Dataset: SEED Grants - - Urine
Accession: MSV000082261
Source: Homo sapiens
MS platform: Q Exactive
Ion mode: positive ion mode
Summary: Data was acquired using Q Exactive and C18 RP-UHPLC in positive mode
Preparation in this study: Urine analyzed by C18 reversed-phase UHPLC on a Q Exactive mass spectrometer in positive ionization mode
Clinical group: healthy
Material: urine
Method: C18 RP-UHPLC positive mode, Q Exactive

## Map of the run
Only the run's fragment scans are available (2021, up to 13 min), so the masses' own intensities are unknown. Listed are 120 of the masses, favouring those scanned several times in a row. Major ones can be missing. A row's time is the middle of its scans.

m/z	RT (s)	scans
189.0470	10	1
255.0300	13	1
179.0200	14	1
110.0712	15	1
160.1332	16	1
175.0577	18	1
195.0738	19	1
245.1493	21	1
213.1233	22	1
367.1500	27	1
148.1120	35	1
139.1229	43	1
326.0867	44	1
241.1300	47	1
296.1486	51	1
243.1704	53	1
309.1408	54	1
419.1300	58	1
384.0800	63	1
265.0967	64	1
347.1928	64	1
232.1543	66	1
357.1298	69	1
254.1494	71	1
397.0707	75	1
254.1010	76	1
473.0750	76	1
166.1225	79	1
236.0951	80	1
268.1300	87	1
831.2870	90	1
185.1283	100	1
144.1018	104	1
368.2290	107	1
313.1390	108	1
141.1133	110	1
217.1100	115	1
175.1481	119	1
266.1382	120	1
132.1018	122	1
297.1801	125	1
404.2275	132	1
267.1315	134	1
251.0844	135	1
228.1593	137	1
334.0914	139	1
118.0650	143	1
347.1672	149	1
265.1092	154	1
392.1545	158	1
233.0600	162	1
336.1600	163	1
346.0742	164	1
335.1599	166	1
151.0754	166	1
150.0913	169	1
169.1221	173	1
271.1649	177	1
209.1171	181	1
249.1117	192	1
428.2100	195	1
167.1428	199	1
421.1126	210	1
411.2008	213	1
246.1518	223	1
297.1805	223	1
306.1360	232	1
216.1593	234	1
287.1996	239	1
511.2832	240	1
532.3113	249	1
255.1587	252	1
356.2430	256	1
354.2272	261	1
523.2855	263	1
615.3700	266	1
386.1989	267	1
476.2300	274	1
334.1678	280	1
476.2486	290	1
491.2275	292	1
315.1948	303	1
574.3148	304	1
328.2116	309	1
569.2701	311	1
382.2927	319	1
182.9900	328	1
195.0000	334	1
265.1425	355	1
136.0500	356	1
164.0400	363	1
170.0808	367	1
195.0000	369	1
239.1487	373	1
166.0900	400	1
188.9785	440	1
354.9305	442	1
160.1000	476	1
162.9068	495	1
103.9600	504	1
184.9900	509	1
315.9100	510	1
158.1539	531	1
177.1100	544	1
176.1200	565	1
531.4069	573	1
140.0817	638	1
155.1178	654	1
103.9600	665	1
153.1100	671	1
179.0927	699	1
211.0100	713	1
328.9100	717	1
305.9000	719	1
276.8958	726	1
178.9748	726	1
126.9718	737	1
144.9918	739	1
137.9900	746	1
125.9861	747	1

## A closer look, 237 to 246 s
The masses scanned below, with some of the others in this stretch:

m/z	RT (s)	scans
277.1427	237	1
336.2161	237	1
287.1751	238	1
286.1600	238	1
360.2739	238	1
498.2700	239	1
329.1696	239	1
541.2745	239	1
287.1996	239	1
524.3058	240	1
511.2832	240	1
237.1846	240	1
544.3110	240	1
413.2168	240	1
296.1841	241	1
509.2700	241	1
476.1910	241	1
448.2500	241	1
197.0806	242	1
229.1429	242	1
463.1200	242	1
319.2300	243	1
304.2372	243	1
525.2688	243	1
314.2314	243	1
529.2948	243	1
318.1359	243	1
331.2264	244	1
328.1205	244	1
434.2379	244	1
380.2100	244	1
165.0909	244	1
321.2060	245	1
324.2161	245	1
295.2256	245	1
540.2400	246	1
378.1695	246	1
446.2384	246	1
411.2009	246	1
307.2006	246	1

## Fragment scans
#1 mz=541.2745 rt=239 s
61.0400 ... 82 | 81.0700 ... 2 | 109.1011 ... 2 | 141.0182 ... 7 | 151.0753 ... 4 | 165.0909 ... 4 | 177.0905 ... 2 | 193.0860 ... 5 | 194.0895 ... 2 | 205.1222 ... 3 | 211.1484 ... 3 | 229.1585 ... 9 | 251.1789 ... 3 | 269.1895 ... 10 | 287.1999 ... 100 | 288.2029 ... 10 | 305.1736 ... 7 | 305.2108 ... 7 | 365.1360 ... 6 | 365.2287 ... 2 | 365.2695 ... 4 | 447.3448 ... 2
Tentative formulas, best first: C26H41N2O10+ 0.28. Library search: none.

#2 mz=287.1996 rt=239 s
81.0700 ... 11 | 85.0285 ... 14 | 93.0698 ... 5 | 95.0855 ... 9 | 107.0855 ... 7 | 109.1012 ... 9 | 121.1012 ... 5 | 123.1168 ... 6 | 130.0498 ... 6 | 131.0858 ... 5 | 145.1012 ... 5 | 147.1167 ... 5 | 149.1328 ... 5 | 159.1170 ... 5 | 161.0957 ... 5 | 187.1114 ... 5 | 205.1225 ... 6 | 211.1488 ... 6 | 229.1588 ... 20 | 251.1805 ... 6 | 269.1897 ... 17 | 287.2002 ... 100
Ion formula probably C19H27O2+.
Annotated peaks:
m/z 81.0700 C6H9+
m/z 85.0285 C4H5O2+
m/z 93.0698 C7H9+ (C12H18O2 lost)
m/z 95.0855 C7H11+ (C12H16O2 lost)
m/z 107.0855 C8H11+ (C11H16O2 lost)
m/z 109.1012 C8H13+ (C11H14O2 lost)
m/z 121.1012 C9H13+ (C10H14O2 lost)
m/z 123.1168 C9H15+ (C10H12O2 lost)
m/z 131.0858 C10H11+ (C9H16O2 lost)
m/z 145.1012 C11H13+ (C8H14O2 lost)
m/z 147.1167 C11H15+ (C8H12O2 lost)
m/z 149.1328 C11H17+ (C8H10O2 lost)
m/z 159.1170 C12H15+ (C7H12O2 lost)
m/z 161.0957 C11H13O+ (C8H14O lost)
m/z 187.1114 C13H15O+ (C6H12O lost)
m/z 205.1225 C13H17O2+ (C6H10 lost)
m/z 211.1488 C16H19+ (C3H8O2 lost)
m/z 229.1588 C16H21O+ (C3H6O lost)
m/z 251.1805 C19H23+ (2 H2O lost)
m/z 269.1897 C19H25O+ (H2O lost)
m/z 287.2002 C19H27O2+ (precursor)

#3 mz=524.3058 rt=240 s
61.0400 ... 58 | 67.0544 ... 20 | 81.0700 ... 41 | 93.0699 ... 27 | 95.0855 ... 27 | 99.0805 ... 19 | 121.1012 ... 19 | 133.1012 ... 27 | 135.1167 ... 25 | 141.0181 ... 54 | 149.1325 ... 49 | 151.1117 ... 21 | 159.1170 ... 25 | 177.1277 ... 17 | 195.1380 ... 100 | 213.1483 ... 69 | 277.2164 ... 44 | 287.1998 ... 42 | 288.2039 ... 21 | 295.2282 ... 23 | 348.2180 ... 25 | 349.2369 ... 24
Likely formula C24H42O11 ([M+NH4]+, ion C24H46NO11+). Likely class: Fatty Acyls.
Annotated peaks:
m/z 67.0544 C5H7+
m/z 81.0700 C6H9+
m/z 93.0699 C7H9+
m/z 95.0855 C7H11+
m/z 99.0805 C6H11O+
m/z 121.1012 C9H13+
m/z 133.1012 C10H13+
m/z 135.1167 C10H15+
m/z 141.0181 C6H5O4+
m/z 149.1325 C11H17+
m/z 151.1117 C10H15O+
m/z 159.1170 C12H15+
m/z 177.1277 C12H17O+
m/z 195.1380 C12H19O2+
m/z 213.1483 C12H21O3+
m/z 277.2164 C18H29O2+
m/z 287.1998 C19H27O2+
m/z 295.2282 C18H31O3+
m/z 349.2369 C21H33O4+

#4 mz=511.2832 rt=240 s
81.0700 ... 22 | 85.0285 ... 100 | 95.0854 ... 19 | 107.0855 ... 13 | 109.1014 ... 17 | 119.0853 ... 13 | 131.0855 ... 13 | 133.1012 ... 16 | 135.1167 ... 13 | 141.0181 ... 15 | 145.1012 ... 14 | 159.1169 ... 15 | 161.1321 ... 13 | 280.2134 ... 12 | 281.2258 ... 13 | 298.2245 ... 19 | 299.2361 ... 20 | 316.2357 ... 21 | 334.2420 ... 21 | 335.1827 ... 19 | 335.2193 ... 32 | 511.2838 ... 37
Fragments with one fitting formula: 161.1321 C12H17+, 159.1169 C12H15+, 145.1012 C11H13+, 135.1167 C10H15+, 133.1012 C10H13+, 131.0855 C10H11+, 119.0853 C9H11+, 109.1014 C8H13+, 107.0855 C8H11+, 95.0854 C7H11+, 85.0285 C4H5O2+, 81.0700 C6H9+. Formula: undetermined. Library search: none.

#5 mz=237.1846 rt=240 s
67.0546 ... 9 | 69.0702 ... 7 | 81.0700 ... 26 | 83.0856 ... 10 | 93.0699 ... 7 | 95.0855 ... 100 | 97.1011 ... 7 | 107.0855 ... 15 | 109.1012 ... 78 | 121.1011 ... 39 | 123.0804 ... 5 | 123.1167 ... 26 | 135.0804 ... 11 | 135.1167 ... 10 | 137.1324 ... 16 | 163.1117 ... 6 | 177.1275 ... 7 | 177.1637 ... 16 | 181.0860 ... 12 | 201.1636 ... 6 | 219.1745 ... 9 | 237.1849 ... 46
Composition C15H25O2+; not identified further.
Annotated peaks:
m/z 67.0546 C5H7+ (C10H18O2 lost)
m/z 69.0702 C5H9+ (C10H16O2 lost)
m/z 81.0700 C6H9+ (C9H16O2 lost)
m/z 83.0856 C6H11+ (C9H14O2 lost)
m/z 93.0699 C7H9+ (C8H16O2 lost)
m/z 95.0855 C7H11+ (C8H14O2 lost)
m/z 97.1011 C7H13+ (C8H12O2 lost)
m/z 107.0855 C8H11+ (C7H14O2 lost)
m/z 109.1012 C8H13+ (C7H12O2 lost)
m/z 121.1011 C9H13+ (C6H12O2 lost)
m/z 123.0804 C8H11O+ (C7H14O lost)
m/z 123.1167 C9H15+ (C6H10O2 lost)
m/z 135.0804 C9H11O+ (C6H14O lost)
m/z 135.1167 C10H15+ (C5H10O2 lost)
m/z 137.1324 C10H17+ (C5H8O2 lost)
m/z 163.1117 C11H15O+ (C4H10O lost)
m/z 177.1275 C12H17O+ (C3H8O lost)
m/z 177.1637 C13H21+ (C2H4O2 lost)
m/z 201.1636 C15H21+ (2 H2O lost)
m/z 219.1745 C15H23O+ (H2O lost)
m/z 237.1849 C15H25O2+ (precursor)

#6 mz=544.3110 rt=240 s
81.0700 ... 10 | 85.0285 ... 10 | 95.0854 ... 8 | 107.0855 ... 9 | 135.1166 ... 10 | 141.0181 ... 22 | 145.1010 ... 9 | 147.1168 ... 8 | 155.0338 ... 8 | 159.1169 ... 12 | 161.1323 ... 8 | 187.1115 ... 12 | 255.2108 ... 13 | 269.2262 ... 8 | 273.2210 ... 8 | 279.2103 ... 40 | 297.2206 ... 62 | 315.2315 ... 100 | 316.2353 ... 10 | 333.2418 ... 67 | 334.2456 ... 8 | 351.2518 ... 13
Likely formula C27H42O10 ([M+NH4]+, ion C27H46NO10+). Likely class: Steroids and steroid derivatives.
Annotated peaks:
m/z 81.0700 C6H9+
m/z 85.0285 C4H5O2+
m/z 95.0854 C7H11+
m/z 107.0855 C8H11+
m/z 135.1166 C10H15+
m/z 141.0181 C6H5O4+
m/z 145.1010 C11H13+
m/z 147.1168 C11H15+
m/z 155.0338 C7H7O4+
m/z 159.1169 C12H15+
m/z 161.1323 C12H17+
m/z 187.1115 C13H15O+
m/z 255.2108 C19H27+
m/z 269.2262 C20H29+
m/z 273.2210 C19H29O+
m/z 279.2103 C21H27+
m/z 297.2206 C21H29O+
m/z 315.2315 C21H31O2+
m/z 333.2418 C21H33O3+
m/z 351.2518 C21H35O4+ (C6H11NO6 lost)

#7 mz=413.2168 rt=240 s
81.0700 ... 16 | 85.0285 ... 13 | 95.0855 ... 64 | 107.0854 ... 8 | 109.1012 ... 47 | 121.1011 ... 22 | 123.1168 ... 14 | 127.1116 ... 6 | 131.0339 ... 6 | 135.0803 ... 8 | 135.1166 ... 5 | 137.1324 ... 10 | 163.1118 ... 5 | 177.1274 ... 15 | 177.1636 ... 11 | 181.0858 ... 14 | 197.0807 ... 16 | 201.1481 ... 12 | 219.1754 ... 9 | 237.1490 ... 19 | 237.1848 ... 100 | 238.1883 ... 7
Likely formula C21H32O8 ([M+H]+, ion C21H33O8+).
Annotated peaks:
m/z 81.0700 C6H9+
m/z 85.0285 C4H5O2+
m/z 95.0855 C7H11+
m/z 107.0854 C8H11+
m/z 109.1012 C8H13+
m/z 121.1011 C9H13+
m/z 123.1168 C9H15+
m/z 127.1116 C8H15O+
m/z 131.0339 C5H7O4+
m/z 135.0803 C9H11O+
m/z 135.1166 C10H15+
m/z 137.1324 C10H17+
m/z 163.1118 C11H15O+
m/z 177.1274 C12H17O+
m/z 177.1636 C13H21+
m/z 181.0858 C10H13O3+
m/z 197.0807 C10H13O4+
m/z 201.1481 C11H21O3+
m/z 219.1754 C15H23O+ (C6H10O7 lost)
m/z 237.1490 C14H21O3+ (C7H12O5 lost)
m/z 237.1848 C15H25O2+ (C6H8O6 lost)

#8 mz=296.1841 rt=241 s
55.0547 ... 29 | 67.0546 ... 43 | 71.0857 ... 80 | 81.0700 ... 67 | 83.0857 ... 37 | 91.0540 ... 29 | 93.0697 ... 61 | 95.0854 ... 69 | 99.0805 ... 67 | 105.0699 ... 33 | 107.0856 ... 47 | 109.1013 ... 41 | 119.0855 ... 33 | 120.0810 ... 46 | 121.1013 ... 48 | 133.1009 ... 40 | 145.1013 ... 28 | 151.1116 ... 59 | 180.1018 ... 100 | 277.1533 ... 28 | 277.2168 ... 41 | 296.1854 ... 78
Fragments with one fitting formula: 145.1013 C11H13+, 133.1009 C10H13+, 121.1013 C9H13+, 120.0810 C8H10N+, 119.0855 C9H11+, 109.1013 C8H13+, 107.0856 C8H11+, 105.0699 C8H9+, 99.0805 C6H11O+, 95.0854 C7H11+, 93.0697 C7H9+, 91.0540 C7H7+, 83.0857 C6H11+, 81.0700 C6H9+, 71.0857 C5H11+, 67.0546 C5H7+, 55.0547 C4H7+. Commonly read as 120.0810 (phenylalanine immonium), 91.0540 (benzyl or tropylium), though other structures fit. Tentative formulas, best first: C16H26NO4+ 0.32. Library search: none.

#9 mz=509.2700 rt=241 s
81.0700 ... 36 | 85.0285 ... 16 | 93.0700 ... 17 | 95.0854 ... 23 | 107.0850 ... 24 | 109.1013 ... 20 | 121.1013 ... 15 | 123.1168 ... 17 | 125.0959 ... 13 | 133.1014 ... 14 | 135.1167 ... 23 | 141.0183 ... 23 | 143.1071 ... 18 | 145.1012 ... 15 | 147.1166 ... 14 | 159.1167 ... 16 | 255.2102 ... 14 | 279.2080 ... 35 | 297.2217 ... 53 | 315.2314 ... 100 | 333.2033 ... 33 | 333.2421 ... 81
Fragments with one fitting formula: 159.1167 C12H15+, 147.1166 C11H15+, 145.1012 C11H13+, 143.1071 C8H15O2+, 135.1167 C10H15+, 133.1014 C10H13+, 123.1168 C9H15+, 121.1013 C9H13+, 109.1013 C8H13+, 107.0850 C8H11+, 95.0854 C7H11+, 93.0700 C7H9+, 85.0285 C4H5O2+, 81.0700 C6H9+. Tentative formulas, best first: C22H41N2O11+ 0.39. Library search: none.

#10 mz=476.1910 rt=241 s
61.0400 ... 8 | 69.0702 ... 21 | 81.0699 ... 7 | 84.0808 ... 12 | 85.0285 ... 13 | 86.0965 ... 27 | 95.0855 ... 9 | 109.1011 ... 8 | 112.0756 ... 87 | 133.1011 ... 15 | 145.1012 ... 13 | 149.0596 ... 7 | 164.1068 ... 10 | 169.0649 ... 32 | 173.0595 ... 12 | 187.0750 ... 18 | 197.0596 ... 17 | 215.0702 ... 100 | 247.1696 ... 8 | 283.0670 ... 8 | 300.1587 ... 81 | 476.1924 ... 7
Likely formula C24H29NO9 ([M+H]+, ion C24H30NO9+).
Annotated peaks:
m/z 69.0702 C5H9+
m/z 81.0699 C6H9+
m/z 84.0808 C5H10N+
m/z 85.0285 C4H5O2+
m/z 86.0965 C5H12N+
m/z 95.0855 C7H11+
m/z 109.1011 C8H13+
m/z 112.0756 C6H10NO+
m/z 133.1011 C10H13+
m/z 145.1012 C11H13+
m/z 149.0596 C9H9O2+
m/z 164.1068 C10H14NO+
m/z 169.0649 C12H9O+
m/z 173.0595 C11H9O2+
m/z 187.0750 C12H11O2+
m/z 197.0596 C13H9O2+
m/z 215.0702 C13H11O3+
m/z 247.1696 C16H23O2+
m/z 300.1587 C18H22NO3+ (C6H8O6 lost)
m/z 476.1924 C24H30NO9+ (precursor)

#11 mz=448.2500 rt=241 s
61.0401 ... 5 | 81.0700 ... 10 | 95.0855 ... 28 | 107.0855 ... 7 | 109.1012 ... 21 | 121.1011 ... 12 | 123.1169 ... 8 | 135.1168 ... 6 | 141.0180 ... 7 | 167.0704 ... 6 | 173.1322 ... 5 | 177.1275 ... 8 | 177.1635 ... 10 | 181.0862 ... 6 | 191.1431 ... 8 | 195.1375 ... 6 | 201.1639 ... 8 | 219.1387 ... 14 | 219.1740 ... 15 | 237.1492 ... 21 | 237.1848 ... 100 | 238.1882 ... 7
Fragments with one fitting formula: 173.1322 C13H17+, 135.1168 C10H15+, 123.1169 C9H15+, 121.1011 C9H13+, 109.1012 C8H13+, 107.0855 C8H11+, 95.0855 C7H11+, 81.0700 C6H9+. Tentative formulas, best first: C25H38NO4S+ 0.17; C28H34NO4+ 0.10. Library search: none.

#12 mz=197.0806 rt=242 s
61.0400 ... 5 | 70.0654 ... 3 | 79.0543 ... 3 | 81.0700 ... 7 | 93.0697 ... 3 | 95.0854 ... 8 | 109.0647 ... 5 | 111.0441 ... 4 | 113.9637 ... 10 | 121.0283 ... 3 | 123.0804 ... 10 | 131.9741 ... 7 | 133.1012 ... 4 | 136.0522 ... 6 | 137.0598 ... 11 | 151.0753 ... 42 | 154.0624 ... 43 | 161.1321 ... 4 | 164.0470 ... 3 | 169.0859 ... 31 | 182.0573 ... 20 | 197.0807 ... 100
Composition C10H13O4+; not identified further.
Annotated peaks:
m/z 79.0543 C6H7+ (C4H6O4 lost)
m/z 81.0700 C6H9+ (C4H4O4 lost)
m/z 93.0697 C7H9+ (C3H4O4 lost)
m/z 95.0854 C7H11+ (C3H2O4 lost)
m/z 109.0647 C7H9O+ (C3H4O3 lost)
m/z 111.0441 C6H7O2+ (C4H6O2 lost)
m/z 121.0283 C7H5O2+ (C3H8O2 lost)
m/z 123.0804 C8H11O+ (C2H2O3 lost)
m/z 136.0522 C8H8O2+•
m/z 137.0598 C8H9O2+ (C2H4O2 lost)
m/z 151.0753 C9H11O2+ (CH2O2 lost)
m/z 154.0624 C8H10O3+•
m/z 169.0859 C9H13O3+ (CO lost)
m/z 182.0573 C9H10O4+•
m/z 197.0807 C10H13O4+ (precursor)

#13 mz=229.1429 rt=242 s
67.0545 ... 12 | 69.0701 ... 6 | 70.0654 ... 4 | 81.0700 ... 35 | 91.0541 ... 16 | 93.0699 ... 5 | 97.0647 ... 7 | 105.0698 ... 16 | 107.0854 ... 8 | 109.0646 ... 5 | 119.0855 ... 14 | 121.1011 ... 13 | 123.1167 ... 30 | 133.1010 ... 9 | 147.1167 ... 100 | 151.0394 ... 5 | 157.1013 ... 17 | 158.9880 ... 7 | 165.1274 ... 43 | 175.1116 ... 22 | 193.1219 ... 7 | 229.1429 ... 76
C12H20O4, seen as [M+H]+: FA 12:2;O2.
Annotated peaks:
m/z 67.0545 C5H7+ (C7H14O4 lost)
m/z 69.0701 C5H9+ (C7H12O4 lost)
m/z 81.0700 C6H9+ (C6H12O4 lost)
m/z 91.0541 C7H7+
m/z 93.0699 C7H9+ (C5H12O4 lost)
m/z 97.0647 C6H9O+ (C6H12O3 lost)
m/z 105.0698 C8H9+
m/z 107.0854 C8H11+ (C4H10O4 lost)
m/z 109.0646 C7H9O+ (C5H12O3 lost)
m/z 119.0855 C9H11+
m/z 121.1011 C9H13+ (C3H8O4 lost)
m/z 123.1167 C9H15+ (C3H6O4 lost)
m/z 133.1010 C10H13+
m/z 147.1167 C11H15+
m/z 157.1013 C12H13+
m/z 165.1274 C11H17O+ (CH2O2 + H2O lost)
m/z 175.1116 C12H15O+ (3 H2O lost)
m/z 193.1219 C12H17O2+ (2 H2O lost)
m/z 229.1429 C12H21O4+ (precursor)

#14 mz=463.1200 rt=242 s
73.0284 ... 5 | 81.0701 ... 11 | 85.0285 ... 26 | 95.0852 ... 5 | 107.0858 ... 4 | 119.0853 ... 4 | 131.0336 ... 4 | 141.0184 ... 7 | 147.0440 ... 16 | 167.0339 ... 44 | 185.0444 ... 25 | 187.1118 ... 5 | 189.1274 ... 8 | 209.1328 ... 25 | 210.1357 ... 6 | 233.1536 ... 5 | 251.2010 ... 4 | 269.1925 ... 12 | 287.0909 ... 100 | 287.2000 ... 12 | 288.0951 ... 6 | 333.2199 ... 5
Fragments with one fitting formula: 141.0184 C6H5O4+, 85.0285 C4H5O2+, 81.0701 C6H9+. Tentative formulas, best first: C17H23N2O13+ 0.30; C18H27N2O8S2+ 0.10. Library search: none.

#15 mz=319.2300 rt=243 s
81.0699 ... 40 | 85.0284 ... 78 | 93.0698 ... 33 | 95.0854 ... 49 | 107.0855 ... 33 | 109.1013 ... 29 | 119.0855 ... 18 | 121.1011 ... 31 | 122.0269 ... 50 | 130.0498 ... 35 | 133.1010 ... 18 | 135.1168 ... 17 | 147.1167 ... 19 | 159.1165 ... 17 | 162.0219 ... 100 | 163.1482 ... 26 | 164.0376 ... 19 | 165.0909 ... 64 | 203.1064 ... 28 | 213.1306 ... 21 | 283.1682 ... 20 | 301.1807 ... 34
Fragments with one fitting formula: 119.0855 C9H11+, 109.1013 C8H13+, 107.0855 C8H11+, 95.0854 C7H11+, 93.0698 C7H9+, 85.0284 C4H5O2+, 81.0699 C6H9+. Formula: undetermined. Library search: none.

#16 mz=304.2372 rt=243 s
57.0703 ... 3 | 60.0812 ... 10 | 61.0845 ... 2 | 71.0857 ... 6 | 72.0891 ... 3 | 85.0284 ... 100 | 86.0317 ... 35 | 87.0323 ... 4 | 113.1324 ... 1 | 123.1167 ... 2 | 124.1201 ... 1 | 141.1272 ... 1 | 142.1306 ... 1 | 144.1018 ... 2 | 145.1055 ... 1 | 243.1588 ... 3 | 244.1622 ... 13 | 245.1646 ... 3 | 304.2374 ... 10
Fragments with one fitting formula: 85.0284 C4H5O2+, 71.0857 C5H11+, 60.0812 C3H10N+. Commonly read as 85.0284 (the acylcarnitine marker), though other structures fit. Formula: undetermined. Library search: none.

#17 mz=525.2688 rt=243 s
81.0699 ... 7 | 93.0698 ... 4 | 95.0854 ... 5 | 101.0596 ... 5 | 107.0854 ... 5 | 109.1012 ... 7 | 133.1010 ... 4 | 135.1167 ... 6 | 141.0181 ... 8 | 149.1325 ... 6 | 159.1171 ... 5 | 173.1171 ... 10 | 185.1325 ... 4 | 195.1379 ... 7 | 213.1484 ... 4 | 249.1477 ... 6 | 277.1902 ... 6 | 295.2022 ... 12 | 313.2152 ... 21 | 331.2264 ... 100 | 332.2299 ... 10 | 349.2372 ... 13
Likely formula C27H40O10 ([M+H]+, ion C27H41O10+).
Annotated peaks:
m/z 81.0699 C6H9+
m/z 93.0698 C7H9+
m/z 95.0854 C7H11+
m/z 101.0596 C5H9O2+
m/z 107.0854 C8H11+
m/z 109.1012 C8H13+
m/z 133.1010 C10H13+
m/z 135.1167 C10H15+
m/z 141.0181 C6H5O4+
m/z 149.1325 C11H17+
m/z 159.1171 C12H15+
m/z 173.1171 C9H17O3+
m/z 185.1325 C14H17+
m/z 195.1379 C12H19O2+
m/z 213.1484 C12H21O3+
m/z 249.1477 C15H21O3+
m/z 313.2152 C21H29O2+
m/z 331.2264 C21H31O3+ (C6H10O7 lost)
m/z 349.2372 C21H33O4+ (C6H8O6 lost)
Ranked candidates:
CC12CC(=O)C3C(CCC4CC(OC5OC(C(=O)O)C(O)C(O)C5O)CCC43C)C1CCC2C(=O)CO as [M+H]+, p=25%
CC12CC(=O)C3C(CCC4CC(O)CCC43C)C1CCC2C(=O)COC1OC(C(=O)O)C(O)C(O)C1O as [M+H]+, p=9%
Cortolone-3-glucuronide, CC12CC(OC3OC(C(=O)O)C(O)C(O)C3O)CCC1CCC1C2C(=O)CC2(C)C1CCC2(O)C(O)CO as [M+H-H2O]+, p=5%
not listed, p=61%

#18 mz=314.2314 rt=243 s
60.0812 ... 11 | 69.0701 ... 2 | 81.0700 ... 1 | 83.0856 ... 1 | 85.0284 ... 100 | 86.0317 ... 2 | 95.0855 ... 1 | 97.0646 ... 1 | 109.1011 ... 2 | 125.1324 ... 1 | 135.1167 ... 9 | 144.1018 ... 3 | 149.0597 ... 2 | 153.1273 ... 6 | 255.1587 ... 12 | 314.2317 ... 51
[M]+ of CAR 10:1, C17H32NO4; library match, given at the level the spectrum supports.
Annotated peaks:
m/z 60.0812 C3H10N+
m/z 85.0284 C4H5O2+
m/z 135.1167 C10H15+ (C7H17NO4 lost)
m/z 153.1273 C10H17O+ (C7H15NO3 lost)
m/z 255.1587 C14H23O4+ (C3H9N lost)
m/z 314.2317 C17H32NO4+ (precursor)

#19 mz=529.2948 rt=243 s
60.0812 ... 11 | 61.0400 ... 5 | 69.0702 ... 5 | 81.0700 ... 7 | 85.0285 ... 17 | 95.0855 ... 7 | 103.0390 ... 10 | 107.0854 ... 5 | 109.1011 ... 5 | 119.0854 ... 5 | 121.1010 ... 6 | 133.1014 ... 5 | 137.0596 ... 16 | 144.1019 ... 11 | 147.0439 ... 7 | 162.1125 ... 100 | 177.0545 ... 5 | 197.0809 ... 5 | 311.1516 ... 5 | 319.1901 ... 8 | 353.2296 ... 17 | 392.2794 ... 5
Fragments with one fitting formula: 162.1125 C7H16NO3+, 144.1019 C7H14NO2+, 121.1010 C9H13+, 119.0854 C9H11+, 103.0390 C4H7O3+, 95.0855 C7H11+, 85.0285 C4H5O2+, 81.0700 C6H9+, 69.0702 C5H9+, 60.0812 C3H10N+. Commonly read as 85.0285 (the acylcarnitine marker), though other structures fit. Tentative formulas, best first: C26H45N2O7S+ 0.19. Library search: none.

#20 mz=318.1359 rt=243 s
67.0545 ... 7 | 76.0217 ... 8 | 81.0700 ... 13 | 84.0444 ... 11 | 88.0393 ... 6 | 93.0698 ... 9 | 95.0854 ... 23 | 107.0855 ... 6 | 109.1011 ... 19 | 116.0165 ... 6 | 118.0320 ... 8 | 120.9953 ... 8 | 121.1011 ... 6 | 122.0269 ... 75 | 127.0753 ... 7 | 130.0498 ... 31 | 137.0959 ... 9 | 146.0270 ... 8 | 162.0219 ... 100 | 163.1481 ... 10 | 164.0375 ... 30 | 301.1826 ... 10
Ion formula probably C14H24NO5S+.
Annotated peaks:
m/z 67.0545 C5H7+
m/z 76.0217 C2H6NS+
m/z 81.0700 C6H9+
m/z 84.0444 C4H6NO+
m/z 88.0393 C3H6NO2+
m/z 93.0698 C7H9+
m/z 95.0854 C7H11+
m/z 107.0855 C8H11+
m/z 109.1011 C8H13+
m/z 116.0165 C4H6NOS+
m/z 118.0320 C4H8NOS+
m/z 120.9953 C3H5O3S+ (C11H19NO2 lost)
m/z 121.1011 C9H13+ (C5H11NO5S lost)
m/z 122.0269 C3H8NO2S+ (C11H16O3 lost)
m/z 127.0753 C7H11O2+ (C7H13NO3S lost)
m/z 130.0498 C5H8NO3+ (C9H16O2S lost)
m/z 137.0959 C9H13O+ (C5H11NO4S lost)
m/z 146.0270 C5H8NO2S+ (C9H16O3 lost)
m/z 162.0219 C5H8NO3S+ (C9H16O2 lost)
m/z 163.1481 C12H19+ (C2H5NO5S lost)
m/z 164.0375 C5H10NO3S+ (C9H14O2 lost)

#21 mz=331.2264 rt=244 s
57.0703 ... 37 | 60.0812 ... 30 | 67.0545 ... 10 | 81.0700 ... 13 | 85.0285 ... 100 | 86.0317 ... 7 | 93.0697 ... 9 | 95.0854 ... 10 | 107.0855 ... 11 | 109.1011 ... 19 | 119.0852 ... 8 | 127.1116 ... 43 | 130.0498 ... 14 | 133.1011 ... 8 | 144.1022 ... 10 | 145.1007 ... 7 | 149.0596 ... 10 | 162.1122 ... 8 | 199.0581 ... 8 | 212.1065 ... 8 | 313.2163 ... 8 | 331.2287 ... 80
Likely formula C21H30O3 ([M+H]+, ion C21H31O3+).
Annotated peaks:
m/z 57.0703 C4H9+
m/z 67.0545 C5H7+
m/z 81.0700 C6H9+
m/z 85.0285 C4H5O2+
m/z 93.0697 C7H9+
m/z 95.0854 C7H11+
m/z 107.0855 C8H11+
m/z 109.1011 C8H13+
m/z 119.0852 C9H11+
m/z 127.1116 C8H15O+
m/z 133.1011 C10H13+ (C11H18O3 lost)
m/z 145.1007 C11H13+ (C10H18O3 lost)
m/z 149.0596 C9H9O2+ (C12H22O lost)
m/z 313.2163 C21H29O2+ (H2O lost)
m/z 331.2287 C21H31O3+ (precursor)
Ranked candidates for C21H30O3 [M+H]+:
Bezisterim, C#CC1(O)CCC2C3C(O)C=C4CC(O)CCC4(C)C3CCC21C, p=40%
Dehydroepiandrosterone acetate, CC(=O)OC1CCC2(C)C(=CCC3C4CCC(=O)C4(C)CCC32)C1, p=5%
Phomopsidin, CC=C(C)C1C(C)=CC2C(O)CCC(C)C2C1C=CC=CC(=O)O, p=4%
not listed, p=51%

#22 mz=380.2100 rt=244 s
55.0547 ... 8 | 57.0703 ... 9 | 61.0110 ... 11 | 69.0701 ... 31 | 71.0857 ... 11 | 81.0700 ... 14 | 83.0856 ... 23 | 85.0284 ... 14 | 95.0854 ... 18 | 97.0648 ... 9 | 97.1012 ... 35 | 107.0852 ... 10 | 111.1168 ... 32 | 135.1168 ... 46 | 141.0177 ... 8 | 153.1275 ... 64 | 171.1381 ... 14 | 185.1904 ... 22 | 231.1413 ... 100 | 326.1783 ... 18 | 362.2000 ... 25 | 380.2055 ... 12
Ion formula probably C17H34NO6S+.
Annotated peaks:
m/z 55.0547 C4H7+
m/z 57.0703 C4H9+
m/z 61.0110 C2H5S+
m/z 69.0701 C5H9+
m/z 71.0857 C5H11+
m/z 81.0700 C6H9+
m/z 83.0856 C6H11+
m/z 85.0284 C4H5O2+
m/z 95.0854 C7H11+
m/z 97.0648 C6H9O+
m/z 97.1012 C7H13+
m/z 107.0852 C8H11+
m/z 111.1168 C8H15+
m/z 135.1168 C10H15+
m/z 141.0177 C6H5O4+
m/z 153.1275 C10H17O+
m/z 171.1381 C10H19O2+
m/z 185.1904 C12H25O+ (C5H9NO5S lost)
m/z 231.1413 C12H23O2S+ (C5H11NO4 lost)
m/z 326.1783 C17H28NO3S+ (3 H2O lost)
m/z 362.2000 C17H32NO5S+ (H2O lost)

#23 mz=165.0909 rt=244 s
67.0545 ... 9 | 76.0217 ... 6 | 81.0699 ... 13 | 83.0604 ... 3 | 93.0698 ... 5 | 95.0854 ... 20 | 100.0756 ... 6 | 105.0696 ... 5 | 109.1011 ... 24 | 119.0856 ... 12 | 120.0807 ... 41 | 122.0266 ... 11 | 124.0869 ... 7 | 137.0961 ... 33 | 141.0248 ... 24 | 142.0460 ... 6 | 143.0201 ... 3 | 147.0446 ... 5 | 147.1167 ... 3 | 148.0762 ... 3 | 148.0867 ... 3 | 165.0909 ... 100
Mass differences fit CO to 137.0961, CH2O2 to 119.0856, C2H4O2 to 105.0696. Fragments with one fitting formula: 148.0867 C8H10N3+, 137.0961 C9H13O+, 124.0869 C6H10N3+, 120.0807 C8H10N+, 119.0856 C9H11+, 109.1011 C8H13+, 105.0696 C8H9+, 95.0854 C7H11+, 93.0698 C7H9+, 81.0699 C6H9+, 67.0545 C5H7+. Commonly read as 120.0807 (phenylalanine immonium), though other structures fit. Formula: undetermined. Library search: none.

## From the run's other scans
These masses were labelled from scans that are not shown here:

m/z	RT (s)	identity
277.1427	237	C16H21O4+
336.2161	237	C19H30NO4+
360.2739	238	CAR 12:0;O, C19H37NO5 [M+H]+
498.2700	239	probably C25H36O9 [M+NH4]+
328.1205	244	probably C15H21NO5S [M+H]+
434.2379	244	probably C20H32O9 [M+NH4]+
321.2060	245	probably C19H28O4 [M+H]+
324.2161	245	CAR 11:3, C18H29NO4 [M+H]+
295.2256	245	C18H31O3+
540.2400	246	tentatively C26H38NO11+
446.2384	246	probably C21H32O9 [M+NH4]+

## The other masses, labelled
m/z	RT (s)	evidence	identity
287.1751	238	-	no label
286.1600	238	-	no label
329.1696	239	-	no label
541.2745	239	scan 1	no label
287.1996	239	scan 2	tentatively C19H27O2+
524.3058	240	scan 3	probably C24H42O11 [M+NH4]+
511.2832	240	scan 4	no label
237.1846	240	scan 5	C15H25O2+
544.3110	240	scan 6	probably C27H42O10 [M+NH4]+
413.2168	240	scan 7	probably C21H32O8 [M+H]+
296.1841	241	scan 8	no label
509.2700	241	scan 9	no label
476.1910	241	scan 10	probably C24H29NO9 [M+H]+
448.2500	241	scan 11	no label
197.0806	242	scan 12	C10H13O4+
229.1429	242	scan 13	putatively FA 12:2;O2, C12H20O4 [M+H]+
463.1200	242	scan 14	no label
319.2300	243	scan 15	no label
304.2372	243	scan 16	no label
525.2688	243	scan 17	probably C27H40O10 [M+H]+
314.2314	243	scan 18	putatively CAR 10:1, C17H32NO4 [M]+
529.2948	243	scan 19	no label
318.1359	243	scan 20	tentatively C14H24NO5S+
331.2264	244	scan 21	probably C21H30O3 [M+H]+
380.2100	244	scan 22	tentatively C17H34NO6S+
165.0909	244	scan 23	no label
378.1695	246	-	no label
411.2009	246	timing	probably [M+H-H2O]+ of the molecule that gives 446.2384 (C21H32O9)
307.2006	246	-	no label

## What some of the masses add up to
- At 246 s, 2 masses probably come from one molecule, C21H32O9: 446.2384 [M+NH4]+ and 411.2009 [M+H-H2O]+.